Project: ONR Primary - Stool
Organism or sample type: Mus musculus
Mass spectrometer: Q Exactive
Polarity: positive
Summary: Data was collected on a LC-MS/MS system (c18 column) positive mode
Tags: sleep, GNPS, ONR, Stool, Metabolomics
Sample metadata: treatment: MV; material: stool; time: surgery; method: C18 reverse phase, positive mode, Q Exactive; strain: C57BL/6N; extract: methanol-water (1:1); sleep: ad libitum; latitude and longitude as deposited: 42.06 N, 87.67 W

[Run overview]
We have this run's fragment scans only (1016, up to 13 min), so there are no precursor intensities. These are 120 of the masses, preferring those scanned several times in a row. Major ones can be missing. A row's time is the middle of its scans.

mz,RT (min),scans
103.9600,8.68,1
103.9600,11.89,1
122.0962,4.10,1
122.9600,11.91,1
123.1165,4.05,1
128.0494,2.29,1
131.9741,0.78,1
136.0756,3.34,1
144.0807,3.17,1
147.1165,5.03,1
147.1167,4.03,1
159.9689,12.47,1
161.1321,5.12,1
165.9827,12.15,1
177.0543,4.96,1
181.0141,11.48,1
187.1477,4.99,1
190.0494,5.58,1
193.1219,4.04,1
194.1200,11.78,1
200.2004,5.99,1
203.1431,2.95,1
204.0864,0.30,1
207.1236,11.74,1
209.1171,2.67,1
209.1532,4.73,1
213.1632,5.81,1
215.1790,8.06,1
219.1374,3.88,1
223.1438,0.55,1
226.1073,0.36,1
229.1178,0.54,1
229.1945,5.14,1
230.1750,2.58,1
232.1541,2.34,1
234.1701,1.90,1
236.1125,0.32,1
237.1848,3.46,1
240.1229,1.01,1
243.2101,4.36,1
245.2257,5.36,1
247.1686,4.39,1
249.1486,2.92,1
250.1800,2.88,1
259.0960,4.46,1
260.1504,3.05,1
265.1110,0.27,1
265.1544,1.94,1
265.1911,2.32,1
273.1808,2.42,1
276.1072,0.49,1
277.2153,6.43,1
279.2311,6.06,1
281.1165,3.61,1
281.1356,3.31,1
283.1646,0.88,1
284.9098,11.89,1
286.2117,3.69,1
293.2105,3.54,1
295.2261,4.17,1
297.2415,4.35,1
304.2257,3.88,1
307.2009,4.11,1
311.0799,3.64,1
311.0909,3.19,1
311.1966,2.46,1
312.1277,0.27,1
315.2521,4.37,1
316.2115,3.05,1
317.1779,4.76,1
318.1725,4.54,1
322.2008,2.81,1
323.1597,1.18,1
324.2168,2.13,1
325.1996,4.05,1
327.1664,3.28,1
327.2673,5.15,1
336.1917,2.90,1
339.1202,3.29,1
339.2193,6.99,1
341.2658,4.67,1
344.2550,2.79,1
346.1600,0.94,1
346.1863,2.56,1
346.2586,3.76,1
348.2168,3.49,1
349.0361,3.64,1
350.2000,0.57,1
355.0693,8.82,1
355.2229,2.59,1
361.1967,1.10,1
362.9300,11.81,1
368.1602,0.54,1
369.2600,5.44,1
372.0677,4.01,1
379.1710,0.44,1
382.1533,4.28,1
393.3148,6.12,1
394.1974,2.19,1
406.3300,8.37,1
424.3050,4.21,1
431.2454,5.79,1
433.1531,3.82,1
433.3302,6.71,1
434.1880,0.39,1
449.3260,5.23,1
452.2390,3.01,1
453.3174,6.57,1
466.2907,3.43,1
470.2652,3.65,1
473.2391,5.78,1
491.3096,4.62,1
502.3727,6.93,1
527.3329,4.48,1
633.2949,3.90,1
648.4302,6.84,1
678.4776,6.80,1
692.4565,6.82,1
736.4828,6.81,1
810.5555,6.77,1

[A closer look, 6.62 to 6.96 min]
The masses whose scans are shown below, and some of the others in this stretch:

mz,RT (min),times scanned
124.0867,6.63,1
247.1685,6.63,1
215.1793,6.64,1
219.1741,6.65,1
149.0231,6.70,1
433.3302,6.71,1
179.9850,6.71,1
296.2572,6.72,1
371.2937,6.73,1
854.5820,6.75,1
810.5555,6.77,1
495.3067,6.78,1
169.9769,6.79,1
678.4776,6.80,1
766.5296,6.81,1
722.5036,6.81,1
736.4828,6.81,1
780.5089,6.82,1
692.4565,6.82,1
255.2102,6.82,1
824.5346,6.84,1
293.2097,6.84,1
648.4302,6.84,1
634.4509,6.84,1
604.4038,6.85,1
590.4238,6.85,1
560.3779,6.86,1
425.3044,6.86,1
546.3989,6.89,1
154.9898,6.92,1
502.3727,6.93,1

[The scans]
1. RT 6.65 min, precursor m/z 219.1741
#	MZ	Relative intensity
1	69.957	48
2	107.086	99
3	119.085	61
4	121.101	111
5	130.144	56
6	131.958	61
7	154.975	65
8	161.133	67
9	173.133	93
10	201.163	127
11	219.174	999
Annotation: The ion is C15H23O+. Confidence 1.00.
Possible structures (probability): Longiferone B, C=C(C)C1CCC2(C)CC=C(C)C(=O)CC12 as [M+H]+, p=11%; C=C(C)C1CC(=O)C2(C)CC=CC(C)C2C1 as [M+H]+, p=11%; 5-hydroxyculmorin, CC1(C)C(O)CCC2(C)C3C(O)CC2(C)C(O)C31 as [M+H-2H2O]+, p=5%; other, p=73%
Annotated peaks: 219.174 C15H23O+ (precursor); 201.163 C15H21+ loss of H2O; 161.133 C12H17+ loss of C3H6O; 121.101 C9H13+ loss of C6H10O; 119.085 C9H11+ loss of C6H12O; 107.086 C8H11+ loss of C7H12O

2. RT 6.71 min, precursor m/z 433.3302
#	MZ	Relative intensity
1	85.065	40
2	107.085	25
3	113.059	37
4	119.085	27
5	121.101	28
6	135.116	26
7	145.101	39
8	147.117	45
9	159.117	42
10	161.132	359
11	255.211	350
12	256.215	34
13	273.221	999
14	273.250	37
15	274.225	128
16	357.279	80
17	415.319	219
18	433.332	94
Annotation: The ion is C27H45O4+. Confidence 1.00.
Annotated peaks: 433.332 C27H45O4+ (precursor); 415.319 C27H43O3+ loss of H2O; 357.279 C24H37O2+ loss of C3H8O2; 273.221 C19H29O+ loss of C8H16O3; 255.211 C19H27+ loss of C8H18O4; 161.132 C12H17+; 159.117 C12H15+; 147.117 C11H15+; 85.065 C5H9O+

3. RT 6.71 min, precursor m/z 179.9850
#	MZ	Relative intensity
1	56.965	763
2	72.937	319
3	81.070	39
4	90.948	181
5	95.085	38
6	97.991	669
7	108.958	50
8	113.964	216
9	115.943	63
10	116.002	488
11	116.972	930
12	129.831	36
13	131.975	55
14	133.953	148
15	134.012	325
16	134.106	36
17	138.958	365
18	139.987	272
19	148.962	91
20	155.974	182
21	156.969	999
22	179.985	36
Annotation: Likely inorganic or metal-containing ion. Confidence 0.80.

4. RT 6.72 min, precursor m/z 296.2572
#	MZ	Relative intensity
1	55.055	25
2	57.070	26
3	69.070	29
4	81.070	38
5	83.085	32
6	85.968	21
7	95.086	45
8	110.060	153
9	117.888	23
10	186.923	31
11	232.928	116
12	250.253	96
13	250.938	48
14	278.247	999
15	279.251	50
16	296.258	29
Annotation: The ion is C18H34NO2+. Confidence 0.99.
Annotated peaks: 296.258 C18H34NO2+ (precursor); 278.247 C18H32NO+ loss of H2O; 250.253 C17H32N+ loss of CH2O2; 110.060 C6H8NO+ loss of C12H26O; 95.086 C7H11+

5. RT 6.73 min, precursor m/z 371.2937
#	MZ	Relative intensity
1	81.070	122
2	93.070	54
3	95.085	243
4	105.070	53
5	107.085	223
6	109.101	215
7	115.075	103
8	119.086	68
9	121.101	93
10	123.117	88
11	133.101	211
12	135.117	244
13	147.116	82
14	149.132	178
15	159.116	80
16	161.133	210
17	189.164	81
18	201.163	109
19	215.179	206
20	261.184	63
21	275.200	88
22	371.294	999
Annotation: The ion is C25H39O2+. Confidence 1.00.
Annotated peaks: 371.294 C25H39O2+ (precursor); 275.200 C18H27O2+ loss of C7H12; 261.184 C17H25O2+ loss of C8H14; 215.179 C16H23+ loss of C9H16O2; 201.163 C15H21+ loss of C10H18O2; 189.164 C14H21+ loss of C11H18O2; 161.133 C12H17+; 159.116 C12H15+; 149.132 C11H17+; 147.116 C11H15+; 135.117 C10H15+; 133.101 C10H13+; 123.117 C9H15+; 121.101 C9H13+; 119.086 C9H11+; 115.075 C6H11O2+; 109.101 C8H13+; 107.085 C8H11+; 105.070 C8H9+; 95.085 C7H11+; 93.070 C7H9+; 81.070 C6H9+

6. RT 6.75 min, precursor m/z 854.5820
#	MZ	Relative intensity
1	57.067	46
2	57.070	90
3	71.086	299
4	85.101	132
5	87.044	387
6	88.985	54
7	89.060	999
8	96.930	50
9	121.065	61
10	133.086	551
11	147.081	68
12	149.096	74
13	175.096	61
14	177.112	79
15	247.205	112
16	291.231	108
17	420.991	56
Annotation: Tentatively CCCCCCCCCc1ccc(OCCOCCOCCOCCOCCOCCOCCOCCOCCOCCOCCOCCOCCOCCO)cc1 or a related isomer (C43H80O15, [M+NH4]+). Confidence 0.52.
Possible structures for C43H80O15 [M+NH4]+ (probability): CCCCCCCCCc1ccc(OCCOCCOCCOCCOCCOCCOCCOCCOCCOCCOCCOCCOCCOCCO)cc1, p=33%; CCC(C)CCC(CC)c1ccc(OCCOCCOCCOCCOCCOCCOCCOCCOCCOCCOCCOCCOCCOCCO)cc1, p=6%; CCCCCCC(C)(C)c1ccc(OCCOCCOCCOCCOCCOCCOCCOCCOCCOCCOCCOCCOCCOCCO)cc1, p=4%; other, p=57%
Annotated peaks: 291.231 C19H31O2+; 247.205 C17H27O+; 177.112 C8H17O4+; 175.096 C8H15O4+; 149.096 C10H13O+; 147.081 C10H11O+; 133.086 C6H13O3+; 121.065 C8H9O+; 89.060 C4H9O2+; 87.044 C4H7O2+; 85.101 C6H13+; 71.086 C5H11+; 57.070 C4H9+

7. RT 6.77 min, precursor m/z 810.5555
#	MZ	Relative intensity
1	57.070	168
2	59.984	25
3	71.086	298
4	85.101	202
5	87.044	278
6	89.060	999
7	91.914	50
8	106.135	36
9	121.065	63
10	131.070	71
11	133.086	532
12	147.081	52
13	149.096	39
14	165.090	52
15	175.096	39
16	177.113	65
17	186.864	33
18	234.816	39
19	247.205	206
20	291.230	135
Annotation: Ion C41H80NO14+, likely [M+NH4]+ of C41H76O14; structure open. Confidence 0.93. Class: Phenol ethers.
Possible structures for C41H76O14 [M+NH4]+ (probability): CCCCCCCCCc1ccc(OCCOCCOCCOCCOCCOCCOCCOCCOCCOCCOCCOCCOCCO)cc1, p=46%; CCCCCCC(C)(C)c1ccc(OCCOCCOCCOCCOCCOCCOCCOCCOCCOCCOCCOCCOCCO)cc1, p=7%; CCC(C)CCC(CC)c1ccc(OCCOCCOCCOCCOCCOCCOCCOCCOCCOCCOCCOCCOCCO)cc1, p=5%; CCCCCC(C)(CC)c1ccc(OCCOCCOCCOCCOCCOCCOCCOCCOCCOCCOCCOCCOCCO)cc1, p=4%; other, p=38%
Annotated peaks: 291.230 C19H31O2+; 247.205 C17H27O+; 177.113 C8H17O4+; 165.090 C10H13O2+; 147.081 C10H11O+; 133.086 C6H13O3+; 131.070 C6H11O3+; 121.065 C8H9O+; 89.060 C4H9O2+; 87.044 C4H7O2+; 85.101 C6H13+; 71.086 C5H11+; 57.070 C4H9+

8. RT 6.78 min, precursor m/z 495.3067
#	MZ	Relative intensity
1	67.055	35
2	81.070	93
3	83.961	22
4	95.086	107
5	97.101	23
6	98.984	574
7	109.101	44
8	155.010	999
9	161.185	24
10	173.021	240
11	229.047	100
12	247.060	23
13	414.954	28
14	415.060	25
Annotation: Ion C24H48O8P+, likely [M+H]+ of C24H47O8P; structure open. Confidence 0.99. Class: Glycerophospholipids.
Annotated peaks: 229.047 C6H14O7P+; 173.021 C3H10O6P+; 155.010 C3H8O5P+; 109.101 C8H13+; 98.984 H4O4P+; 95.086 C7H11+; 81.070 C6H9+

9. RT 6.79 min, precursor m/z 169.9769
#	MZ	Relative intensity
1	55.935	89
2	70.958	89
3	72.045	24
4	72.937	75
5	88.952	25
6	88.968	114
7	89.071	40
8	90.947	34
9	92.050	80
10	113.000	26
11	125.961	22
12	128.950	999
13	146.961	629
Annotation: Likely inorganic or metal-containing ion. Confidence 0.80.

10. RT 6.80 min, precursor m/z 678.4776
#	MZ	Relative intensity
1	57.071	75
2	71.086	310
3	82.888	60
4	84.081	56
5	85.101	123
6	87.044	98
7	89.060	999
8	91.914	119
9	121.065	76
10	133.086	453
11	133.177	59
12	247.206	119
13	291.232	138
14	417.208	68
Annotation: Ion C35H68NO11+, likely [M+NH4]+ of C35H64O11; structure open. Confidence 0.96.
Possible structures for C35H64O11 [M+NH4]+ (probability): CCCCCCCCCc1ccc(OCCOCCOCCOCCOCCOCCOCCOCCOCCOCCO)cc1, p=29%; CCCCCCC(C)(C)c1ccc(OCCOCCOCCOCCOCCOCCOCCOCCOCCOCCO)cc1, p=14%; CC(C)C(C)CC(C)(C)c1ccc(OCCOCCOCCOCCOCCOCCOCCOCCOCCOCCO)cc1, p=6%; CC(C)CCCCCCc1ccc(OCCOCCOCCOCCOCCOCCOCCOCCOCCOCCO)cc1, p=3%; other, p=48%
Annotated peaks: 291.232 C19H31O2+; 247.206 C17H27O+; 133.086 C6H13O3+; 121.065 C8H9O+; 89.060 C4H9O2+; 87.044 C4H7O2+; 85.101 C6H13+; 71.086 C5H11+; 57.071 C4H9+

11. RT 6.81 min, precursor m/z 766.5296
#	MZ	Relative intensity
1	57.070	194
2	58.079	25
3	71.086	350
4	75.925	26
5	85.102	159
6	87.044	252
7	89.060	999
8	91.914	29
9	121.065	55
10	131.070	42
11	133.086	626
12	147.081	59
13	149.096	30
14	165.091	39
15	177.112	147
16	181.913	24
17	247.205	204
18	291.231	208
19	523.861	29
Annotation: Tentatively CCCCCCCCCc1ccc(OCCOCCOCCOCCOCCOCCOCCOCCOCCOCCOCCOCCO)cc1 or a related isomer (C39H72O13, [M+NH4]+). Confidence 0.53. Class: Phenol ethers.
Possible structures for C39H72O13 [M+NH4]+ (probability): CCCCCCCCCc1ccc(OCCOCCOCCOCCOCCOCCOCCOCCOCCOCCOCCOCCO)cc1, p=34%; CCCCCCC(C)(C)c1ccc(OCCOCCOCCOCCOCCOCCOCCOCCOCCOCCOCCOCCO)cc1, p=10%; CCC(C)CCC(CC)c1ccc(OCCOCCOCCOCCOCCOCCOCCOCCOCCOCCOCCOCCO)cc1, p=6%; CCCCC(CCCC)c1ccc(OCCOCCOCCOCCOCCOCCOCCOCCOCCOCCOCCOCCO)cc1, p=3%; other, p=47%
Annotated peaks: 291.231 C19H31O2+; 247.205 C17H27O+; 177.112 C8H17O4+; 147.081 C10H11O+; 133.086 C6H13O3+; 131.070 C6H11O3+; 121.065 C8H9O+; 89.060 C4H9O2+; 87.044 C4H7O2+; 85.102 C6H13+; 71.086 C5H11+; 57.070 C4H9+

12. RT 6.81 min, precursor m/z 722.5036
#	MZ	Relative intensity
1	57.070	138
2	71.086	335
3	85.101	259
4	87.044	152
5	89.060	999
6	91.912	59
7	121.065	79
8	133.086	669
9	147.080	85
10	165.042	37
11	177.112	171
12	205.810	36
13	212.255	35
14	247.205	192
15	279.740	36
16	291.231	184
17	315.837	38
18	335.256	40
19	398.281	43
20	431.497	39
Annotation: Tentatively CCCCCCCCCc1ccc(OCCOCCOCCOCCOCCOCCOCCOCCOCCOCCOCCO)cc1 or a related isomer (C37H68O12, [M+NH4]+). Confidence 0.52.
Possible structures for C37H68O12 [M+NH4]+ (probability): CCCCCCCCCc1ccc(OCCOCCOCCOCCOCCOCCOCCOCCOCCOCCOCCO)cc1, p=37%; CCCCCCC(C)(C)c1ccc(OCCOCCOCCOCCOCCOCCOCCOCCOCCOCCOCCO)cc1, p=11%; CCC(C)CCC(CC)c1ccc(OCCOCCOCCOCCOCCOCCOCCOCCOCCOCCOCCO)cc1, p=6%; other, p=46%
Annotated peaks: 291.231 C19H31O2+; 247.205 C17H27O+; 177.112 C8H17O4+; 147.080 C10H11O+; 133.086 C6H13O3+; 121.065 C8H9O+; 89.060 C4H9O2+; 87.044 C4H7O2+; 85.101 C6H13+; 71.086 C5H11+; 57.070 C4H9+

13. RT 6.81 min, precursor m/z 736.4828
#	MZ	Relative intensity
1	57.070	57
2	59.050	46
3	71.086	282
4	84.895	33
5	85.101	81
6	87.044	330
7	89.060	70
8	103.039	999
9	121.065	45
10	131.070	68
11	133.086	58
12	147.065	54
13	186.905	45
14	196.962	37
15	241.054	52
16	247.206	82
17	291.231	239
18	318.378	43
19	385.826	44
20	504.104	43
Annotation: Ion C37H70NO13+, likely [M+NH4]+ of C37H66O13; structure open. Confidence 0.98. Class: Phenol ethers.
Possible structures for C37H66O13 [M+NH4]+ (probability): CCCCCCCCCc1ccc(OCCOCCOCCOCCOCCOCCOCCOCCOCCOCCOCC(=O)O)cc1, p=45%; CCC(C)CCC(CC)c1ccc(OCCOCCOCCOCCOCCOCCOCCOCCOCCOCCOCC(=O)O)cc1, p=7%; other, p=48%
Annotated peaks: 291.231 C19H31O2+; 247.206 C17H27O+; 241.054 C7H13O9+; 147.065 C6H11O4+; 133.086 C6H13O3+; 131.070 C6H11O3+; 121.065 C8H9O+; 103.039 C4H7O3+; 89.060 C4H9O2+; 87.044 C4H7O2+; 85.101 C6H13+; 71.086 C5H11+; 59.050 C3H7O+; 57.070 C4H9+

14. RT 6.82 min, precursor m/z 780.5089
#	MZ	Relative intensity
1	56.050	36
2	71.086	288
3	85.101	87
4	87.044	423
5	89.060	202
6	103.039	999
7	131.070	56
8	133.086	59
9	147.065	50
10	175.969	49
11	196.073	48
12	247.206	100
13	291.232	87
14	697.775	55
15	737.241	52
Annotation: Tentatively CCCCCCCCCc1ccc(OCCOCCOCCOCCOCCOCCOCCOCCOCCOCCOCCOCC(=O)O)cc1 or a related isomer (C39H70O14, [M+NH4]+). Confidence 0.53.
Possible structures for C39H70O14 [M+NH4]+ (probability): CCCCCCCCCc1ccc(OCCOCCOCCOCCOCCOCCOCCOCCOCCOCCOCCOCC(=O)O)cc1, p=43%; CCC(C)CCC(CC)c1ccc(OCCOCCOCCOCCOCCOCCOCCOCCOCCOCCOCCOCC(=O)O)cc1, p=6%; other, p=51%
Annotated peaks: 291.232 C19H31O2+; 247.206 C17H27O+; 147.065 C6H11O4+; 133.086 C6H13O3+; 131.070 C6H11O3+; 103.039 C4H7O3+; 89.060 C4H9O2+; 87.044 C4H7O2+; 85.101 C6H13+; 71.086 C5H11+

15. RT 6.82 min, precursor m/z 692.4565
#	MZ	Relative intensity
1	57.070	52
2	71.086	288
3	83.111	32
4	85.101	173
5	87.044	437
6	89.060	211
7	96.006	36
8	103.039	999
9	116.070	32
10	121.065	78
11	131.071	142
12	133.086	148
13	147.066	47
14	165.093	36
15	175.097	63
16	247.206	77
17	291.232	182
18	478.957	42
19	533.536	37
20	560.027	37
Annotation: Tentatively CCCCCCCCCc1ccc(OCCOCCOCCOCCOCCOCCOCCOCCOCCOCC(=O)O)cc1 or a related isomer (C35H62O12, [M+NH4]+). Confidence 0.53.
Possible structures for C35H62O12 [M+NH4]+ (probability): CCCCCCCCCc1ccc(OCCOCCOCCOCCOCCOCCOCCOCCOCCOCC(=O)O)cc1, p=42%; CCC(C)CCC(CC)c1ccc(OCCOCCOCCOCCOCCOCCOCCOCCOCCOCC(=O)O)cc1, p=6%; other, p=52%
Annotated peaks: 291.232 C19H31O2+; 247.206 C17H27O+; 175.097 C8H15O4+; 147.066 C6H11O4+; 133.086 C6H13O3+; 131.071 C6H11O3+; 121.065 C8H9O+; 103.039 C4H7O3+; 89.060 C4H9O2+; 87.044 C4H7O2+; 85.101 C6H13+; 71.086 C5H11+; 57.070 C4H9+

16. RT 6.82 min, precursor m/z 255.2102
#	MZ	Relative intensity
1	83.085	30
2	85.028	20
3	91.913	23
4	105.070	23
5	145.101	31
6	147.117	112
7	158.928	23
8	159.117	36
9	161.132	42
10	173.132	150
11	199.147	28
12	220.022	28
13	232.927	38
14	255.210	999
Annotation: The ion is C19H27+. Confidence 1.00.
Annotated peaks: 255.210 C19H27+ (precursor); 199.147 C15H19+ loss of C4H8; 173.132 C13H17+ loss of C6H10; 161.132 C12H17+ loss of C7H10; 159.117 C12H15+ loss of C7H12; 147.117 C11H15+ loss of C8H12; 145.101 C11H13+ loss of C8H14; 105.070 C8H9+ loss of C11H18; 83.085 C6H11+ loss of C13H16

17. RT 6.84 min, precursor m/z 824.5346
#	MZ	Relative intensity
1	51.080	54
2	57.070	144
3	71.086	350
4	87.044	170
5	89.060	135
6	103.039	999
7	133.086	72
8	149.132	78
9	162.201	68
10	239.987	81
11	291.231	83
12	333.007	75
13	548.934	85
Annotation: Tentatively CCCCCCCCCc1ccc(OCCOCCOCCOCCOCCOCCOCCOCCOCCOCCOCCOCCOCC(=O)O)cc1 (C41H74O15, [M+NH4]+). This scan alone may not settle the call. Confidence 0.58.
Possible structures for C41H74O15 [M+NH4]+ (probability): CCCCCCCCCc1ccc(OCCOCCOCCOCCOCCOCCOCCOCCOCCOCCOCCOCCOCC(=O)O)cc1, p=58%; CCC(C)CCC(CC)c1ccc(OCCOCCOCCOCCOCCOCCOCCOCCOCCOCCOCCOCCOCC(=O)O)cc1, p=5%; CCCCCCCCc1ccc(OCCOCCOCCOCCOCCOCCOCCOCCOCCOCCOCCOCCOCC(=O)OC)cc1, p=3%; other, p=34%
Annotated peaks: 291.231 C19H31O2+; 149.132 C11H17+; 133.086 C6H13O3+; 103.039 C4H7O3+; 89.060 C4H9O2+; 87.044 C4H7O2+; 71.086 C5H11+; 57.070 C4H9+

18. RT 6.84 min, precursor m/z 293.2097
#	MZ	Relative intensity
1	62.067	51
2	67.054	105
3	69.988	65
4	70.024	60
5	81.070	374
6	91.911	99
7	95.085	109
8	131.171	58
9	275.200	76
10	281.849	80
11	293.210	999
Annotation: Tentative composition C18H29O3+. May be an in-source fragment. Confidence 0.88.
Annotated peaks: 293.210 C18H29O3+ (precursor); 275.200 C18H27O2+ loss of H2O; 95.085 C7H11+ loss of C11H18O3; 81.070 C6H9+; 67.054 C5H7+

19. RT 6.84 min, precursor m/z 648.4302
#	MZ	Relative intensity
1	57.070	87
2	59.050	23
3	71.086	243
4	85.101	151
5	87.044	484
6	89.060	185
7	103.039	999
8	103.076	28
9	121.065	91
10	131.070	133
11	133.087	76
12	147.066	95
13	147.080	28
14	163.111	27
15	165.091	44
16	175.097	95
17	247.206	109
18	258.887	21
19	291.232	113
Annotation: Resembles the [M+NH4]+ spectrum of Nonoxynol-9 (CCCCCCCCCc1ccc(OCCOCCOCCOCCOCCOCCOCCOCCOCCO)cc1, m/z 634.4525); the precursor differs by +O -H2. So [M+NH4]+ of C33H58O11. The scaffold is a hypothesis.
Annotated peaks: 291.232 C19H31O2+; 247.206 C17H27O+; 175.097 C8H15O4+; 165.091 C10H13O2+; 163.111 C11H15O+; 147.080 C10H11O+; 147.066 C6H11O4+; 133.087 C6H13O3+; 131.070 C6H11O3+; 121.065 C8H9O+; 103.039 C4H7O3+; 89.060 C4H9O2+; 87.044 C4H7O2+; 85.101 C6H13+; 71.086 C5H11+; 57.070 C4H9+

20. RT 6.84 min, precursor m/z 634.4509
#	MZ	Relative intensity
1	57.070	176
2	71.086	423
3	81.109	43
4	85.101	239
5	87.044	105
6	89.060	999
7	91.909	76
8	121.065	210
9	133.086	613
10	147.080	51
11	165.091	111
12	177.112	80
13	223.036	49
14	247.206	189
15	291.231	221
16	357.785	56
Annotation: Level 2: Nonoxynol-9 | C33H60O10 | [M+NH4]+ | CCCCCCCCCc1ccc(OCCOCCOCCOCCOCCOCCOCCOCCOCCO)cc1.
Annotated peaks: 291.231 C19H31O2+; 247.206 C17H27O+; 177.112 C8H17O4+; 165.091 C10H13O2+; 147.080 C10H11O+; 133.086 C6H13O3+; 121.065 C8H9O+; 89.060 C4H9O2+; 87.044 C4H7O2+; 85.101 C6H13+; 71.086 C5H11+; 57.070 C4H9+

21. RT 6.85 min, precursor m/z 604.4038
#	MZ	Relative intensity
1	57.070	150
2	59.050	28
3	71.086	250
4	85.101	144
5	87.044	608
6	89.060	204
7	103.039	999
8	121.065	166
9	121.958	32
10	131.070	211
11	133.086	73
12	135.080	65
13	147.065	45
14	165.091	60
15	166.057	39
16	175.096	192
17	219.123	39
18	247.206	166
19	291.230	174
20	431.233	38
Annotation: Tentatively CCCCCCCCCc1ccc(OCCOCCOCCOCCOCCOCCOCCOCC(=O)O)cc1 (C31H54O10, [M+NH4]+). Confidence 0.50.
Possible structures for C31H54O10 [M+NH4]+ (probability): CCCCCCCCCc1ccc(OCCOCCOCCOCCOCCOCCOCCOCC(=O)O)cc1, p=50%; CCC(C)CCC(CC)c1ccc(OCCOCCOCCOCCOCCOCCOCCOCC(=O)O)cc1, p=7%; other, p=43%
Annotated peaks: 291.230 C19H31O2+; 247.206 C17H27O+; 175.096 C8H15O4+; 165.091 C10H13O2+; 147.065 C6H11O4+; 135.080 C9H11O+; 133.086 C6H13O3+; 131.070 C6H11O3+; 121.065 C8H9O+; 103.039 C4H7O3+; 89.060 C4H9O2+; 87.044 C4H7O2+; 85.101 C6H13+; 71.086 C5H11+; 57.070 C4H9+

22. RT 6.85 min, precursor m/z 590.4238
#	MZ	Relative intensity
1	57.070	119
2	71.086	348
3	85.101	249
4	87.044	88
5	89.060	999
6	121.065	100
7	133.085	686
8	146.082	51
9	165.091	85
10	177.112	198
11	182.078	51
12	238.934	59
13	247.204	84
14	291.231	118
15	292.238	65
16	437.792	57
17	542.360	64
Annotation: Tentatively CCCCCCCCCc1ccc(OCCOCCOCCOCCOCCOCCOCCOCCO)cc1 or a related isomer (C31H56O9, [M+NH4]+). Confidence 0.53.
Possible structures for C31H56O9 [M+NH4]+ (probability): CCCCCCCCCc1ccc(OCCOCCOCCOCCOCCOCCOCCOCCO)cc1, p=42%; CCCCCCC(C)(C)c1ccc(OCCOCCOCCOCCOCCOCCOCCOCCO)cc1, p=7%; CCC(C)CCC(CC)c1ccc(OCCOCCOCCOCCOCCOCCOCCOCCO)cc1, p=3%; other, p=48%
Annotated peaks: 291.231 C19H31O2+; 165.091 C10H13O2+; 121.065 C8H9O+; 87.044 C4H7O2+; 85.101 C6H13+; 71.086 C5H11+; 57.070 C4H9+

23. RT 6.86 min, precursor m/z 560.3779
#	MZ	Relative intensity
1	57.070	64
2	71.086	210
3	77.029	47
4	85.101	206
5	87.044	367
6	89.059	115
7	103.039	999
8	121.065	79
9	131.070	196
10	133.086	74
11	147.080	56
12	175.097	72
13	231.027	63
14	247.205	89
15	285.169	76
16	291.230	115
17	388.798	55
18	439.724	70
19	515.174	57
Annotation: Tentatively CCCCCCCCCc1ccc(OCCOCCOCCOCCOCCOCCOCC(=O)O)cc1 or a related isomer (C29H50O9, [M+NH4]+). Confidence 0.52.
Possible structures for C29H50O9 [M+NH4]+ (probability): CCCCCCCCCc1ccc(OCCOCCOCCOCCOCCOCCOCC(=O)O)cc1, p=36%; CCC(C)CCC(CC)c1ccc(OCCOCCOCCOCCOCCOCCOCC(=O)O)cc1, p=8%; other, p=56%
Annotated peaks: 285.169 C15H25O5+; 247.205 C17H27O+; 175.097 C8H15O4+; 147.080 C10H11O+; 133.086 C6H13O3+; 131.070 C6H11O3+; 121.065 C8H9O+; 103.039 C4H7O3+; 89.059 C4H9O2+; 87.044 C4H7O2+; 85.101 C6H13+; 71.086 C5H11+; 57.070 C4H9+

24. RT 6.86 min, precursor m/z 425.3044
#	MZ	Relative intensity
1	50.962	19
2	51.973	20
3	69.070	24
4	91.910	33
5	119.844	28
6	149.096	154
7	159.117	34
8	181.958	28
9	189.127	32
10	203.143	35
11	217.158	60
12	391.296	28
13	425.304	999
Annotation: The ion is C28H41O3+. Confidence 1.00.
Annotated peaks: 425.304 C28H41O3+ (precursor); 217.158 C15H21O+; 203.143 C14H19O+; 189.127 C13H17O+; 159.117 C12H15+; 149.096 C10H13O+; 69.070 C5H9+

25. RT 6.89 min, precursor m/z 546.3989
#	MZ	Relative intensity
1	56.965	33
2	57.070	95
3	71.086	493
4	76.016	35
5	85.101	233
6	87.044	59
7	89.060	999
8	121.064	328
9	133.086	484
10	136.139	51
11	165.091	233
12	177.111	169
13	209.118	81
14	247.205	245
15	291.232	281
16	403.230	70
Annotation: Ion C29H56NO8+, likely [M+NH4]+ of C29H52O8; structure open. Confidence 0.98.
Possible structures for C29H52O8 [M+NH4]+ (probability): CCCCCCCCCc1ccc(OCCOCCOCCOCCOCCOCCOCCO)cc1, p=49%; CCCCCCC(C)(C)c1ccc(OCCOCCOCCOCCOCCOCCOCCO)cc1, p=6%; CCC(C)CCC(CC)c1ccc(OCCOCCOCCOCCOCCOCCOCCO)cc1, p=5%; CC(C)CCCCCCc1ccc(OCCOCCOCCOCCOCCOCCOCCO)cc1, p=3%; other, p=37%
Annotated peaks: 291.232 C19H31O2+; 247.205 C17H27O+; 209.118 C12H17O3+; 165.091 C10H13O2+; 121.064 C8H9O+; 87.044 C4H7O2+; 85.101 C6H13+; 71.086 C5H11+; 57.070 C4H9+

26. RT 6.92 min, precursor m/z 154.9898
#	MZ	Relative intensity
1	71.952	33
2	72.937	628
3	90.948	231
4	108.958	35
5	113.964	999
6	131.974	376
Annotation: Likely inorganic or metal-containing ion. Confidence 0.80.

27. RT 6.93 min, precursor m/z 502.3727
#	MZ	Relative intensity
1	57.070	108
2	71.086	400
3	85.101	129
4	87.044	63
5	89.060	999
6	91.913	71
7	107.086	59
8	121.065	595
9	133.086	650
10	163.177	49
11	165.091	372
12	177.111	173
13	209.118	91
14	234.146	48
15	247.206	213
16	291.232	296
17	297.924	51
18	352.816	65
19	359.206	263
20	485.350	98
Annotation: Ion C27H52NO7+, likely [M+NH4]+ of C27H48O7; structure open. Confidence 0.96.
Possible structures for C27H48O7 [M+NH4]+ (probability): CCCCCCC(C)(C)c1ccc(OCCOCCOCCOCCOCCOCCO)cc1, p=21%; CCCCCCCCCc1ccc(OCCOCCOCCOCCOCCOCCO)cc1, p=14%; other, p=65%
Annotated peaks: 359.206 C18H31O7+ loss of C9H21N; 247.206 C17H27O+; 209.118 C12H17O3+; 165.091 C10H13O2+; 121.065 C8H9O+; 107.086 C8H11+; 87.044 C4H7O2+; 85.101 C6H13+; 71.086 C5H11+; 57.070 C4H9+

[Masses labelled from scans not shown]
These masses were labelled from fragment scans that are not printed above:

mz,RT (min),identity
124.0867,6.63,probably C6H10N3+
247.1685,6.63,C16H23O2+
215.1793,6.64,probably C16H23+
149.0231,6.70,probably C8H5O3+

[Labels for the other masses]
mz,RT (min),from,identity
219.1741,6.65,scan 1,C15H23O+
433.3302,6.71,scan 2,C27H45O4+
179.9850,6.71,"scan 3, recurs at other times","probably an inorganic or metal-containing ion (perhaps background, or a peak's tail)"
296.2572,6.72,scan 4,C18H34NO2+
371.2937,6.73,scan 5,C25H39O2+
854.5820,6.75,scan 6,"tentatively CCCCCCCCCc1ccc(OCCOCCOCCOCCOCCOCCOCCOCCOCCOCCOCCOCCOCCOCCO)cc1 or an isomer, C43H80O15 [M+NH4]+, usually a lab contaminant"
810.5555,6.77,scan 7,"probably C41H76O14 [M+NH4]+, in a PEG-type series, so probably a contaminant"
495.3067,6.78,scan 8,probably C24H47O8P [M+H]+
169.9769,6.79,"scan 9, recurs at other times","probably an inorganic or metal-containing ion (perhaps background, or a peak's tail)"
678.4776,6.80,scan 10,"probably C35H64O11 [M+NH4]+, in a PEG-type series, so probably a contaminant"
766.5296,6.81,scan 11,"tentatively CCCCCCCCCc1ccc(OCCOCCOCCOCCOCCOCCOCCOCCOCCOCCOCCOCCO)cc1 or an isomer, C39H72O13 [M+NH4]+, usually a lab contaminant"
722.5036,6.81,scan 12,"tentatively CCCCCCCCCc1ccc(OCCOCCOCCOCCOCCOCCOCCOCCOCCOCCOCCO)cc1 or an isomer, C37H68O12 [M+NH4]+, usually a lab contaminant"
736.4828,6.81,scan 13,"probably C37H66O13 [M+NH4]+, in a PEG-type series, so probably a contaminant"
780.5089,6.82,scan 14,"tentatively CCCCCCCCCc1ccc(OCCOCCOCCOCCOCCOCCOCCOCCOCCOCCOCCOCC(=O)O)cc1 or an isomer, C39H70O14 [M+NH4]+, usually a lab contaminant"
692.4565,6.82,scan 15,"tentatively CCCCCCCCCc1ccc(OCCOCCOCCOCCOCCOCCOCCOCCOCCOCC(=O)O)cc1 or an isomer, C35H62O12 [M+NH4]+, usually a lab contaminant"
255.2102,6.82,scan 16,C19H27+
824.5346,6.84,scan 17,"tentatively CCCCCCCCCc1ccc(OCCOCCOCCOCCOCCOCCOCCOCCOCCOCCOCCOCCOCC(=O)O)cc1, C41H74O15 [M+NH4]+, usually a lab contaminant"
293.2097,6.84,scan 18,tentatively C18H29O3+
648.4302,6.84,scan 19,"probably C33H58O11 [M+NH4]+, in a PEG-type series, so probably a contaminant"
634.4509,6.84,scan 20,"putatively Nonoxynol-9, C33H60O10 [M+NH4]+, usually a lab contaminant"
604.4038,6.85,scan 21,"tentatively CCCCCCCCCc1ccc(OCCOCCOCCOCCOCCOCCOCCOCC(=O)O)cc1, C31H54O10 [M+NH4]+, usually a lab contaminant"
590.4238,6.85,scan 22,"tentatively CCCCCCCCCc1ccc(OCCOCCOCCOCCOCCOCCOCCOCCO)cc1 or an isomer, C31H56O9 [M+NH4]+, usually a lab contaminant"
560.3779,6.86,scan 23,"tentatively CCCCCCCCCc1ccc(OCCOCCOCCOCCOCCOCCOCC(=O)O)cc1 or an isomer, C29H50O9 [M+NH4]+, usually a lab contaminant"
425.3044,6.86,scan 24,C28H41O3+
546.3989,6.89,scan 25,"probably C29H52O8 [M+NH4]+, in a PEG-type series, so probably a contaminant"
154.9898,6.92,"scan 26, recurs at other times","probably an inorganic or metal-containing ion (perhaps background, or a peak's tail)"
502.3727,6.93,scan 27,"probably C27H48O7 [M+NH4]+, in a PEG-type series, so probably a contaminant"